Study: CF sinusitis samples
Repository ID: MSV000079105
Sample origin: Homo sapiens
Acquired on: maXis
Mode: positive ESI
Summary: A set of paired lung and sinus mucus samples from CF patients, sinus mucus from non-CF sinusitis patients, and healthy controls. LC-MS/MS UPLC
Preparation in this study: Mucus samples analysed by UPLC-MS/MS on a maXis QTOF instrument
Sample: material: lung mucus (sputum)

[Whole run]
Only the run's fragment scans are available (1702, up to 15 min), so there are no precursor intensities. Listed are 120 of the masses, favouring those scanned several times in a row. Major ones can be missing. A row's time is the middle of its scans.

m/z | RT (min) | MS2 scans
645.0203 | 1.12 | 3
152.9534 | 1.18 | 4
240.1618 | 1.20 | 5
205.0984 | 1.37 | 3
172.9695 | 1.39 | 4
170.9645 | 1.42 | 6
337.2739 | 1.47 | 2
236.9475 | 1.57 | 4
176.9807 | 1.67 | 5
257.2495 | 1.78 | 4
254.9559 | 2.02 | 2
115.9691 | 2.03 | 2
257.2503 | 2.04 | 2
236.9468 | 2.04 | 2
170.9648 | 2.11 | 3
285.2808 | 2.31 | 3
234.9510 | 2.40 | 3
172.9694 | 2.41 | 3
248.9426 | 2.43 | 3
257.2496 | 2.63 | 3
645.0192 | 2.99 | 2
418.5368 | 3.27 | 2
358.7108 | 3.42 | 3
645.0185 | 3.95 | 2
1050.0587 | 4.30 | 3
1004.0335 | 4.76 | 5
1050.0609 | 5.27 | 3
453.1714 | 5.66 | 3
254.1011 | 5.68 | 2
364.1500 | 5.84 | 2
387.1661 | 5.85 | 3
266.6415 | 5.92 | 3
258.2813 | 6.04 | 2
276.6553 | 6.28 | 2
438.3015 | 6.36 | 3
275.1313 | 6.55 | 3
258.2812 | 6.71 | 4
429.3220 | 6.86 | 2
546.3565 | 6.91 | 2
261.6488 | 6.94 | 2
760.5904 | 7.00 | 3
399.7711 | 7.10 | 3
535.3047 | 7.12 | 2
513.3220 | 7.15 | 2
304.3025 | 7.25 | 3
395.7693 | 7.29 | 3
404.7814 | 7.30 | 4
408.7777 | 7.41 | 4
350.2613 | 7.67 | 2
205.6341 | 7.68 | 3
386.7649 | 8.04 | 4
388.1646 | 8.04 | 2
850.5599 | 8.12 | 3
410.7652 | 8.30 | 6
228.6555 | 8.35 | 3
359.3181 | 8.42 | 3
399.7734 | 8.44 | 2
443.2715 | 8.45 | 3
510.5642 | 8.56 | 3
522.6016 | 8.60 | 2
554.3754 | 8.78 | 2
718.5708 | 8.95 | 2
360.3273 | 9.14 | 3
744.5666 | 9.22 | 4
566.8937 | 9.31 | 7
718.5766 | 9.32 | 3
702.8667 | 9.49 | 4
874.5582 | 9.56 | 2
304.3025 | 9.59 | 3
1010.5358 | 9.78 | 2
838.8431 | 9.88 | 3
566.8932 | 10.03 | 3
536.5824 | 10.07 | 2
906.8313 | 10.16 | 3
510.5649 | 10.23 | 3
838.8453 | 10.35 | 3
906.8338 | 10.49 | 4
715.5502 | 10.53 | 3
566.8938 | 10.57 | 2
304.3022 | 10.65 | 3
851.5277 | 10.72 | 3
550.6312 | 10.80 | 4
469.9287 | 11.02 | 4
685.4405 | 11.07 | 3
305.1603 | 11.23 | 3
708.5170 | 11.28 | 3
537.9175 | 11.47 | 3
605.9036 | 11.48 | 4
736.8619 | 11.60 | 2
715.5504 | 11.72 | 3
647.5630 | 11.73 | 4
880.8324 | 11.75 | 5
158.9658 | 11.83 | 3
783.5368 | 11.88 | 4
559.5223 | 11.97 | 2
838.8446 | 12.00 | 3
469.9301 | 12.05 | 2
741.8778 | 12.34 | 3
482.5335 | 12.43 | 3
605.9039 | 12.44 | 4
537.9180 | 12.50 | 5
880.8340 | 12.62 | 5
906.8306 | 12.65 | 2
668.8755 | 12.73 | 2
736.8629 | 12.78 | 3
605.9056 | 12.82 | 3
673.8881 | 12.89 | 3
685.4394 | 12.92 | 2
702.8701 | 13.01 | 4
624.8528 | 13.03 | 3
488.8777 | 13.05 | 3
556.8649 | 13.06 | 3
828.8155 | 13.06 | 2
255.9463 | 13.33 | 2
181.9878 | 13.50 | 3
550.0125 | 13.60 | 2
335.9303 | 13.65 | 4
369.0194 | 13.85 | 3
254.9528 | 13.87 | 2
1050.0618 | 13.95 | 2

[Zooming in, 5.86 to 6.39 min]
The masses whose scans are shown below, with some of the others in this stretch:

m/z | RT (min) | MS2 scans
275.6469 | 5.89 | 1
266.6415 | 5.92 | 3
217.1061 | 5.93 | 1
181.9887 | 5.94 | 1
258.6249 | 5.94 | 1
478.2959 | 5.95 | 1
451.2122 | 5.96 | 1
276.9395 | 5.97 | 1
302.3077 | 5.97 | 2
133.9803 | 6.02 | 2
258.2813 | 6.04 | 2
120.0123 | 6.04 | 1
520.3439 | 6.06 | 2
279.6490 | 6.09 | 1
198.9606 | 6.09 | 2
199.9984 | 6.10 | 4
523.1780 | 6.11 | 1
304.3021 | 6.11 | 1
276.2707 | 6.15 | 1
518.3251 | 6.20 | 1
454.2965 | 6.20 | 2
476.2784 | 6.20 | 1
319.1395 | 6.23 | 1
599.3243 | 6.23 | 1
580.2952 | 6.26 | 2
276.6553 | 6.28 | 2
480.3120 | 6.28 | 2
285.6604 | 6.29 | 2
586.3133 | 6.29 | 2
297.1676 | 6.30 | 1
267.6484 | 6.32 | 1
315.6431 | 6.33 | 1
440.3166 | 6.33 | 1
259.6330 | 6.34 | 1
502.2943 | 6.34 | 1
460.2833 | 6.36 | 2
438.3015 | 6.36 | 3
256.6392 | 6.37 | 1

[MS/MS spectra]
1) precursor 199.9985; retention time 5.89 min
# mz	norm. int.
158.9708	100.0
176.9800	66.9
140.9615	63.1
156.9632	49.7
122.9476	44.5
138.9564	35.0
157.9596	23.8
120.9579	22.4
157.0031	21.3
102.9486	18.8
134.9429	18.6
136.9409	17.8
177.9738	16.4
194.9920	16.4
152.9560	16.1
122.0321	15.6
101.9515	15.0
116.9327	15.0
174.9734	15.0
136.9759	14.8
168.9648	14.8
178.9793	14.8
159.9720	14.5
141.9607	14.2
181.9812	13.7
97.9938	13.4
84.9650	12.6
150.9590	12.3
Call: Likely inorganic or metal-containing ion. (p = 0.80)

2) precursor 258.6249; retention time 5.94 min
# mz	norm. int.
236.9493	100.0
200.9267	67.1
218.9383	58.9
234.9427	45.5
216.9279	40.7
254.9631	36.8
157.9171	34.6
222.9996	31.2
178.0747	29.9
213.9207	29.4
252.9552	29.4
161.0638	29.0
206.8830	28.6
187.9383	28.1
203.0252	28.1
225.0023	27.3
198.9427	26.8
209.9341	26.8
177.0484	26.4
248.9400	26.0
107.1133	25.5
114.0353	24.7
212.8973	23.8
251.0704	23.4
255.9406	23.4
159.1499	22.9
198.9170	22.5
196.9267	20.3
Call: Likely inorganic or metal-containing ion. (p = 0.65)

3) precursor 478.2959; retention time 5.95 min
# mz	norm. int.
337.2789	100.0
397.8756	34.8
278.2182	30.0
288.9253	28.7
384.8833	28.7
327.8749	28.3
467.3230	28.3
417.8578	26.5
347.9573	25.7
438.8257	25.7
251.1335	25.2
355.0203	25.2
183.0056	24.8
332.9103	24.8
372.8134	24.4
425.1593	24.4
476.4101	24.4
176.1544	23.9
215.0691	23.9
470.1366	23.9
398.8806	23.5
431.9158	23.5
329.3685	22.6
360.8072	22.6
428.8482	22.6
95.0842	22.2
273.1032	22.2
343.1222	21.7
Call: Tentative composition C23H45NO7P+. Some main peaks are unassigned, so the spectrum may be mixed.

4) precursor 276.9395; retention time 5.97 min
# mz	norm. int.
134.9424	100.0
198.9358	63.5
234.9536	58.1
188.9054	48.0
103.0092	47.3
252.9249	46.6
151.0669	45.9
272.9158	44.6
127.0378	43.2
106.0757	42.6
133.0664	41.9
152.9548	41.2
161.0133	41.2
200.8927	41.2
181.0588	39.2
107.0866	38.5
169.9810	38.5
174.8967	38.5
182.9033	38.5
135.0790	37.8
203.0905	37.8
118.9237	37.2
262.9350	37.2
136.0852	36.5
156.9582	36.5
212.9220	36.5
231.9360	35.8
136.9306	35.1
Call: Likely inorganic or metal-containing ion. (p = 0.65)

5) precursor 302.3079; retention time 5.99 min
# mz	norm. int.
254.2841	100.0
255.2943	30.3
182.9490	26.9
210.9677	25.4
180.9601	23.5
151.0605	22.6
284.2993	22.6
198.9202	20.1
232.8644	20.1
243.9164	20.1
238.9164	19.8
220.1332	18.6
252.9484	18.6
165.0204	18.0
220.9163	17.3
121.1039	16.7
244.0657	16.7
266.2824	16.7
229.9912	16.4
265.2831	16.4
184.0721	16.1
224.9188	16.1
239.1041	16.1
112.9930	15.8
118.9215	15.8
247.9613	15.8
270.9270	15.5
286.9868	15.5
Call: Tentative composition C18H40NO2+. Some main peaks are unassigned, so the spectrum may be mixed.

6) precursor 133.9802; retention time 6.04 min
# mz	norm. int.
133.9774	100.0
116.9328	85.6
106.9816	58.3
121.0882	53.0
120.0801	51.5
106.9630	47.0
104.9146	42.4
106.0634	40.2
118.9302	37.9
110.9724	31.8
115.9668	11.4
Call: Likely inorganic or metal-containing ion. (p = 0.65)

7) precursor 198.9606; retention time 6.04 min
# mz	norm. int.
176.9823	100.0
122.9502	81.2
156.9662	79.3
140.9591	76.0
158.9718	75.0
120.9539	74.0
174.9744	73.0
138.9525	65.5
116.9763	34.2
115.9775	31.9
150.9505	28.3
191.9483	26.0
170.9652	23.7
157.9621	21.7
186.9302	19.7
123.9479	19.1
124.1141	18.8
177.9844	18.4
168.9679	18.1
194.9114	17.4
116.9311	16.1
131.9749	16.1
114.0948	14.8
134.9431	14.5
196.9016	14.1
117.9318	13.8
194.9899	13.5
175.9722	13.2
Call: Likely inorganic or metal-containing ion. (p = 0.80)

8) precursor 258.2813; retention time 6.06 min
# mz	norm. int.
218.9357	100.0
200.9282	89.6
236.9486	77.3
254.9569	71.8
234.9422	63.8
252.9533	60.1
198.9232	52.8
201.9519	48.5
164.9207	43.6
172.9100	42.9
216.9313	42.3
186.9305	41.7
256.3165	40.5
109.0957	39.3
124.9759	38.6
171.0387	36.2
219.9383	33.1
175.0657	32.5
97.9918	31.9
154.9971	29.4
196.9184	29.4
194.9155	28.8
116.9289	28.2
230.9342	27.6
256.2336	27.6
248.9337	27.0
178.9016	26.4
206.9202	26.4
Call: Tentative composition C16H36NO+. Some main peaks are unassigned, so the spectrum may be mixed.

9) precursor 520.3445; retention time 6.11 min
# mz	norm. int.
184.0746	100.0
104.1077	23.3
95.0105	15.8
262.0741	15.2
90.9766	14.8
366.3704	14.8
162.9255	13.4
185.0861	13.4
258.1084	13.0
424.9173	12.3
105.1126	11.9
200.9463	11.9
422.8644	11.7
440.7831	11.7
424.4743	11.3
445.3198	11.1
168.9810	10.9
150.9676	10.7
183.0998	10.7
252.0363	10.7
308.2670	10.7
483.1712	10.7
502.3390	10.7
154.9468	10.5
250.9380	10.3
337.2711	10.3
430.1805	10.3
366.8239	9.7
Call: Lipid: LPC 18:2 (C26H50NO7P, [M+H]+).
Peak formulas, by exact mass: 184.0746: C5H15NO4P+; 104.1077: C5H14NO+

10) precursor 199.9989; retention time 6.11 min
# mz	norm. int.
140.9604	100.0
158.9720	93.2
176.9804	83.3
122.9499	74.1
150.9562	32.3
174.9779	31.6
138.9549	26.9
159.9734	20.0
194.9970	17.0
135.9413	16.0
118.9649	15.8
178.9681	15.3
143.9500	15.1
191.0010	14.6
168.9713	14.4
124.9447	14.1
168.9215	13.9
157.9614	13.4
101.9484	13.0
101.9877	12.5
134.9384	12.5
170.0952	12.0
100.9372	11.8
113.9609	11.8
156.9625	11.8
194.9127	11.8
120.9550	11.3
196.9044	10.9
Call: Likely inorganic or metal-containing ion. (p = 0.80)

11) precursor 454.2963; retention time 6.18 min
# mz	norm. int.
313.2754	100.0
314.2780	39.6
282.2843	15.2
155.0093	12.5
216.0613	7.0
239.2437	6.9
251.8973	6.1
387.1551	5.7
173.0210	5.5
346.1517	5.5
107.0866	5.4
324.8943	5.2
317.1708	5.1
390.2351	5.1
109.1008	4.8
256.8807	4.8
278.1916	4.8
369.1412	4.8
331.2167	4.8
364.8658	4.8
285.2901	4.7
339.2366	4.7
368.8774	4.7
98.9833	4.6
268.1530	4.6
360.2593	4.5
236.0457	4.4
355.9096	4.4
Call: Lipid: LPE 16:0 (C21H44NO7P, [M+H]+).
Peak formulas, by exact mass: 313.2754: C19H37O3+; 173.0210: C3H10O6P+; 109.1008: C8H13+; 107.0866: C8H11+

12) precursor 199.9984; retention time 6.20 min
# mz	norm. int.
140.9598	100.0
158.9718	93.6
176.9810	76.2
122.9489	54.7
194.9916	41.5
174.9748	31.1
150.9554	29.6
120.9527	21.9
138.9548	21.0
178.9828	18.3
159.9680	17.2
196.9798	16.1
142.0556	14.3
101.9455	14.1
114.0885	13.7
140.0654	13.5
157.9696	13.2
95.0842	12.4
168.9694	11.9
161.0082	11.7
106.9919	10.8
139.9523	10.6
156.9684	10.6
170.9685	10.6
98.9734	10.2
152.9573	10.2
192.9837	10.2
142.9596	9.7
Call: Likely inorganic or metal-containing ion. (p = 0.80)

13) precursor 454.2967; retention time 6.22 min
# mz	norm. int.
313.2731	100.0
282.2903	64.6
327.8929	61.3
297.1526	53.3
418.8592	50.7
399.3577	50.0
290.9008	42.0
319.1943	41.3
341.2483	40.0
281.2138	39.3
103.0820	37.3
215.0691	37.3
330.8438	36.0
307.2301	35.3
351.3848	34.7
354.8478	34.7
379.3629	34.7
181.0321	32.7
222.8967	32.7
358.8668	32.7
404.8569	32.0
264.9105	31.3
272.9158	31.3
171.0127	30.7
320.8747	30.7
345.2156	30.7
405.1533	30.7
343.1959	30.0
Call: lysophosphatidylethanolamine; LPE 16:0; C21H44NO7P; [M+H]+.
Peak formulas, by exact mass: 341.2483: C16H38O5P+; 215.0691: C6H16O6P+

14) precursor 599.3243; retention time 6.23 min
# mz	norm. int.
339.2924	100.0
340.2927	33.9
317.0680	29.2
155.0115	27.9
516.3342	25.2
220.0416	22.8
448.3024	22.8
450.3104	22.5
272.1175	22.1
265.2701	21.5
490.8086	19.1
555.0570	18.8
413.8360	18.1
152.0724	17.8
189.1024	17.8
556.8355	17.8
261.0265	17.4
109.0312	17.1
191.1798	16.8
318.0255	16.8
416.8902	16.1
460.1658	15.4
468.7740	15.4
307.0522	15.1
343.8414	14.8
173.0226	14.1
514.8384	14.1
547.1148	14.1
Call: Tentatively the lipid LPI 18:1 (C27H51O12P, [M+H]+).

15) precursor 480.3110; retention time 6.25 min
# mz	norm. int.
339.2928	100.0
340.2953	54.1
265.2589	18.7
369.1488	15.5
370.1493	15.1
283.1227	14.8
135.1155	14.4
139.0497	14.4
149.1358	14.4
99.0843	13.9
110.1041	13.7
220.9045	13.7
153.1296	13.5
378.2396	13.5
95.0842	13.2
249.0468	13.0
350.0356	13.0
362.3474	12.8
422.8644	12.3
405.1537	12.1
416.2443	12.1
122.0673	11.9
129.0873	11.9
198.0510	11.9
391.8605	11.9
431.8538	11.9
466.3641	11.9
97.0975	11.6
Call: LPE 18:1, C23H46NO7P, [M+H]+; lysophosphatidylethanolamine by its class-specific fragments.
Peak formulas, by exact mass: 339.2928: C21H39O3+

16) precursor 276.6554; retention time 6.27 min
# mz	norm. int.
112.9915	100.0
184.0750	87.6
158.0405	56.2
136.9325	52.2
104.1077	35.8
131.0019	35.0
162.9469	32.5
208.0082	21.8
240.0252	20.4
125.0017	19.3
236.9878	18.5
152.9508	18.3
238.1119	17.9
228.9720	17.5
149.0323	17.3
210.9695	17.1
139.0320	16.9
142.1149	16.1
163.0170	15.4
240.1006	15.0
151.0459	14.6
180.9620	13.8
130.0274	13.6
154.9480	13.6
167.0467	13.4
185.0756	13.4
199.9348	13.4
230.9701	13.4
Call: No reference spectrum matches. No confident formula.

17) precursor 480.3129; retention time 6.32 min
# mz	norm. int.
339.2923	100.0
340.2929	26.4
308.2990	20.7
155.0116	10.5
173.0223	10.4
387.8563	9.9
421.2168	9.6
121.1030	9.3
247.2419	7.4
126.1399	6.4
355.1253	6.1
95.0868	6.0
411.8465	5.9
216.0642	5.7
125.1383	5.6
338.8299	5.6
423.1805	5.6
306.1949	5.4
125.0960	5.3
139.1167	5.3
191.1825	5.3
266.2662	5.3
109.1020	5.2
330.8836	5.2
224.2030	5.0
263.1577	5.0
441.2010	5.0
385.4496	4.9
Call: LPE 18:1, C23H46NO7P, [M+H]+; lysophosphatidylethanolamine by its class-specific fragments.
Peak formulas, by exact mass: 339.2923: C21H39O3+; 247.2419: C18H31+; 224.2030: C14H26NO+; 216.0642: C5H15NO6P+; 173.0223: C3H10O6P+; 155.0116: C3H8O5P+; 125.0960: C8H13O+; 109.1020: C8H13+; 95.0868: C7H11+

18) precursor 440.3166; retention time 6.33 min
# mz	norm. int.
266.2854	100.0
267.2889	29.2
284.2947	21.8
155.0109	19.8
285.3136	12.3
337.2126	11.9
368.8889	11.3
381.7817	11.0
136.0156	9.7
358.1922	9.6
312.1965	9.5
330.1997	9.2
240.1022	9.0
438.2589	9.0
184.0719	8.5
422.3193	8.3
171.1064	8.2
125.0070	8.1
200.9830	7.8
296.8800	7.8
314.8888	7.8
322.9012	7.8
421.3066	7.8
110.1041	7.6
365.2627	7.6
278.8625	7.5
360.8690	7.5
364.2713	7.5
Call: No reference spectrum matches. Tentative formulas, best first: C21H47NO6P+, score 0.18.

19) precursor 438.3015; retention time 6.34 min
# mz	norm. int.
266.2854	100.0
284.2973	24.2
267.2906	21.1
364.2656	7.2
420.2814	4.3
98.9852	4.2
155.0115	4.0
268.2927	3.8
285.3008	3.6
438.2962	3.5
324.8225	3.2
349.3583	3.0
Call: Tentatively the lipid LPE O-16:1 (C21H44NO6P, [M+H]+). This scan alone may not settle the call. (p = 0.53).
Peak formulas, by exact mass: 438.2962: precursor; 284.2973: C18H38NO+; 266.2854: C18H36N+; 98.9852: H4O4P+

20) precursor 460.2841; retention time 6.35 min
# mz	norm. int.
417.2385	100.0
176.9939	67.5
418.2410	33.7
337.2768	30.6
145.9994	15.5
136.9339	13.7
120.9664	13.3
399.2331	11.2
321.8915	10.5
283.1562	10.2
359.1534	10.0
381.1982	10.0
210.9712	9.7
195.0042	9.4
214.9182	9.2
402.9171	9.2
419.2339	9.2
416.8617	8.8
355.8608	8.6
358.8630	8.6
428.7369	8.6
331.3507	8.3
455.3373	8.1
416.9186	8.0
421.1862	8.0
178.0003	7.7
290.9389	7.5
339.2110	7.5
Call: Comes out with scan 19, and together they fit one molecule, C21H44NO6P, as [M+H]+ there and [M+Na]+ here. Likely the lipid LPE O-16:1 (C21H44NO6P, [M+Na]+). This scan alone may not settle the call. (p = 0.70).
Peak formulas, by exact mass: 417.2385: C19H39NaO6P+ loss of C2H5N; 339.2110: C19H32O3P+; 195.0042: C3H9NaO6P+; 176.9939: C3H7NaO5P+; 145.9994: C2H6NNaO3P+

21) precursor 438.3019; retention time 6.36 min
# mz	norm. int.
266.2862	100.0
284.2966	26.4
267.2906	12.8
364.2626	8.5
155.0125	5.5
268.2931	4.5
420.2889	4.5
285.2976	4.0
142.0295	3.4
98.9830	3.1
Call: Elutes with scan 20, and together they fit one molecule, C21H44NO6P, as [M+Na]+ there and [M+H]+ here. The ion is then C21H45NO6P+.
Peak formulas, by exact mass: 420.2889: C21H43NO5P+ loss of H2O; 364.2626: C18H39NO4P+ loss of C3H6O2; 284.2966: C18H38NO+; 266.2862: C18H36N+

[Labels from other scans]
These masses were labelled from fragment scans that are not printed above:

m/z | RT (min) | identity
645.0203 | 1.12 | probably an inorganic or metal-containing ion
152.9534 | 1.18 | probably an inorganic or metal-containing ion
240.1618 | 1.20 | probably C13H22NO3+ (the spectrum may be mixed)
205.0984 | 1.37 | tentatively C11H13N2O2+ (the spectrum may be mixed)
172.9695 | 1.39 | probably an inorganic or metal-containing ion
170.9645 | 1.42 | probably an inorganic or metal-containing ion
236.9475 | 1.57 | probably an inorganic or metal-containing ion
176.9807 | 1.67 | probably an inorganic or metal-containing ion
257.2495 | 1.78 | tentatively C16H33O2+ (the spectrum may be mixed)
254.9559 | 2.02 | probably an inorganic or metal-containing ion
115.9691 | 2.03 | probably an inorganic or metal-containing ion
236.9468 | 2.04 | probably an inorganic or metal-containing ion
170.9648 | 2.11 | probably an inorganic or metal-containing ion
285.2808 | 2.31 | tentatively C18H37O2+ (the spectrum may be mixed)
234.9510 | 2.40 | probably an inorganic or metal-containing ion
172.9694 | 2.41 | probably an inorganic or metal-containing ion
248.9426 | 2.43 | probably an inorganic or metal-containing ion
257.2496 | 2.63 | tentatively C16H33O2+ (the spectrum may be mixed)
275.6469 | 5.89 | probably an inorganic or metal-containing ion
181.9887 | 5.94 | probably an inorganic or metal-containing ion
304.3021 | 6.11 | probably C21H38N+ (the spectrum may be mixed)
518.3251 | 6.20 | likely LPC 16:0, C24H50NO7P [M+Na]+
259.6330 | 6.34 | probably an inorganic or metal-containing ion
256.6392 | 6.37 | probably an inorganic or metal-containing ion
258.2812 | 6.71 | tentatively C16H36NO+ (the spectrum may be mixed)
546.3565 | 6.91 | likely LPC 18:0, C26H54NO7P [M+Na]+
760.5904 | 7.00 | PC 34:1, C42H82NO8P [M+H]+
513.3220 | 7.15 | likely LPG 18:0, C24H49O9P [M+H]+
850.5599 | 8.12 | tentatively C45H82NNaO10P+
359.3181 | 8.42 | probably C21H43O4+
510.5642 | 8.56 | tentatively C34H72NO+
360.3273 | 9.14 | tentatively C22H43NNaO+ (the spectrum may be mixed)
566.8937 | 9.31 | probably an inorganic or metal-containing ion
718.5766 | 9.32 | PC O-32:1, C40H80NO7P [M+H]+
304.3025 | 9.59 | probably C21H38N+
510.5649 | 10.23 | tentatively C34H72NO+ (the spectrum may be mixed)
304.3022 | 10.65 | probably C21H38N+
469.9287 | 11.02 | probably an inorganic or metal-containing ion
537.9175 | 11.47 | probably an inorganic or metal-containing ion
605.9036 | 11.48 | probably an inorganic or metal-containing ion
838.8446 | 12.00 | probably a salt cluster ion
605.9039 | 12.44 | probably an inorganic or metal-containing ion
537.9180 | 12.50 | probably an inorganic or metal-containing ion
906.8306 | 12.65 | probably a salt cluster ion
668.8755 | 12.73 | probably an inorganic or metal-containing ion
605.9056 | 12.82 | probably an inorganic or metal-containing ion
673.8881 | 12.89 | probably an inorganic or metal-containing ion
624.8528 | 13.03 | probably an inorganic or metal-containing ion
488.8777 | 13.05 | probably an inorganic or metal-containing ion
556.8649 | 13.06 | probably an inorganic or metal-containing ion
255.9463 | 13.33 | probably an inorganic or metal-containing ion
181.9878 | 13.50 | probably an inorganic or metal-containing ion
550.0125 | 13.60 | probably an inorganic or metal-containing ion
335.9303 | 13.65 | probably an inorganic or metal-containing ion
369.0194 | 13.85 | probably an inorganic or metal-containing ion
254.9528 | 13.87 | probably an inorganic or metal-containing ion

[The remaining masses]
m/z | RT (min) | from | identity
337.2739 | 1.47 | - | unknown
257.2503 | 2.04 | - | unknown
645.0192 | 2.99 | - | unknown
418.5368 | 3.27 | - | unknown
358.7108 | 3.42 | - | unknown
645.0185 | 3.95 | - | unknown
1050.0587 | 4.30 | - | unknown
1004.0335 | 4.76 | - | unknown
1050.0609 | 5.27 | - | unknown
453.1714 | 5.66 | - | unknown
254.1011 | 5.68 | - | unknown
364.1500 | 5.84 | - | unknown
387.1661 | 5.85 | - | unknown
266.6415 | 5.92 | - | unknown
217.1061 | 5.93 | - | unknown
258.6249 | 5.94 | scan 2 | probably an inorganic or metal-containing ion
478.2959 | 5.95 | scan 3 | tentatively C23H45NO7P+ (the spectrum may be mixed)
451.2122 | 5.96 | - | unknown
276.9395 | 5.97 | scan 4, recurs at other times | probably an inorganic or metal-containing ion (perhaps background, or a peak's tail)
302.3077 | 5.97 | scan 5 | tentatively C18H40NO2+ (the spectrum may be mixed)
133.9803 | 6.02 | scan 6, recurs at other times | probably an inorganic or metal-containing ion (perhaps background, or a peak's tail)
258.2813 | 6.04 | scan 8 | tentatively C16H36NO+ (the spectrum may be mixed)
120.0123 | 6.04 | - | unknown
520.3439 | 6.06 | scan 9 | LPC 18:2, C26H50NO7P [M+H]+
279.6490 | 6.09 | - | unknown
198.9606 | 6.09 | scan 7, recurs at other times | probably an inorganic or metal-containing ion (perhaps background, or a peak's tail)
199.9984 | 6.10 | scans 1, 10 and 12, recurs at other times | probably an inorganic or metal-containing ion (perhaps background, or a peak's tail)
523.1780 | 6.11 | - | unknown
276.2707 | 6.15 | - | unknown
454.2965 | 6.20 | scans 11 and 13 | LPE 16:0, C21H44NO7P [M+H]+
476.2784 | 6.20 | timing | probably [M+Na]+ of the molecule that gives 454.2965 (LPE 16:0)
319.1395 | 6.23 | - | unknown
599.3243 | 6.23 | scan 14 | tentatively LPI 18:1, C27H51O12P [M+H]+
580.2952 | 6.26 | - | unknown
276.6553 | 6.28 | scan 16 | unknown
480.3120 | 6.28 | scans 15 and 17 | LPE 18:1, C23H46NO7P [M+H]+
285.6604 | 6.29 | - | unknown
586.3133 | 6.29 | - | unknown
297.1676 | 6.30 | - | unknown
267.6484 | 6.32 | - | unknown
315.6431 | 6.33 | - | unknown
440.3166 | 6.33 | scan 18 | unknown
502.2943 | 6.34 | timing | probably [M+Na]+ of the molecule that gives 480.3120 (LPE 18:1)
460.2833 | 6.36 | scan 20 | likely LPE O-16:1, C21H44NO6P [M+Na]+
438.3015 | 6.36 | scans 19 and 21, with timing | probably [M+H]+ of the molecule that gives 460.2833 (likely LPE O-16:1)
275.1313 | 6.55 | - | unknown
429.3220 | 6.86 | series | likely a PEG-type polymer or detergent, in a series with steps of C2H4O
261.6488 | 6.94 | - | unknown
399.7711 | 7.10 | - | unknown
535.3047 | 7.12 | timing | probably [M+Na]+ of the molecule that gives 513.3220 (likely LPG 18:0)
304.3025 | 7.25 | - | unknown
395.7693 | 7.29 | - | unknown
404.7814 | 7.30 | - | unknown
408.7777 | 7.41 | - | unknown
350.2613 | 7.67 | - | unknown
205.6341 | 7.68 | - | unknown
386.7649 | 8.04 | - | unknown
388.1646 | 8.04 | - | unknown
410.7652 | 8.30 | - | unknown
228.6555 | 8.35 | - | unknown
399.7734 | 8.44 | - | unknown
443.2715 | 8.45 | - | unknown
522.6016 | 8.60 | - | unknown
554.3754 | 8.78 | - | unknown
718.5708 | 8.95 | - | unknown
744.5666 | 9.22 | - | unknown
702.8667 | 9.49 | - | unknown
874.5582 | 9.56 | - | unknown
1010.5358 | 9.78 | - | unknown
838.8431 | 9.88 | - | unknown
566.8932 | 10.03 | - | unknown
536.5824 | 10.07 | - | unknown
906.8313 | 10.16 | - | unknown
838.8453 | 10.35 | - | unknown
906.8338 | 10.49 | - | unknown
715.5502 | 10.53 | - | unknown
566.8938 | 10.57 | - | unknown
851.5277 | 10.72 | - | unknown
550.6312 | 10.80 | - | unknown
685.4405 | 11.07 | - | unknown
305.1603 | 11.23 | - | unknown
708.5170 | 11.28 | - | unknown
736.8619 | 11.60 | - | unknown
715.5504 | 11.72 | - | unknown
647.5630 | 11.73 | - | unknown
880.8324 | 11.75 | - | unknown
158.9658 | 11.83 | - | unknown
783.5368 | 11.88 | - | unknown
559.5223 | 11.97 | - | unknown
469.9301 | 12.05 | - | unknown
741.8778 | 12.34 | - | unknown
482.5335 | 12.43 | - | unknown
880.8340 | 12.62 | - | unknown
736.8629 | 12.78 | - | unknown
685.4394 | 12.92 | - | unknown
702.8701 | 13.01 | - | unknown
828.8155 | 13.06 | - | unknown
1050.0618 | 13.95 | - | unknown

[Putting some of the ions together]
- At 6.20 min, 2 masses probably come from one molecule, LPE 16:0 (C21H44NO7P): 454.2965 [M+H]+ and 476.2784 [M+Na]+.
- At 6.28 min, 2 masses probably come from one molecule, LPE 18:1 (C23H46NO7P): 480.3120 [M+H]+ and 502.2943 [M+Na]+.
- At 6.36 min, 2 masses probably come from one molecule, likely LPE O-16:1 (C21H44NO6P): 460.2833 [M+Na]+ and 438.3015 [M+H]+.
- At 7.15 min, 2 masses probably come from one molecule, likely LPG 18:0 (C24H49O9P): 513.3220 [M+H]+ and 535.3047 [M+Na]+.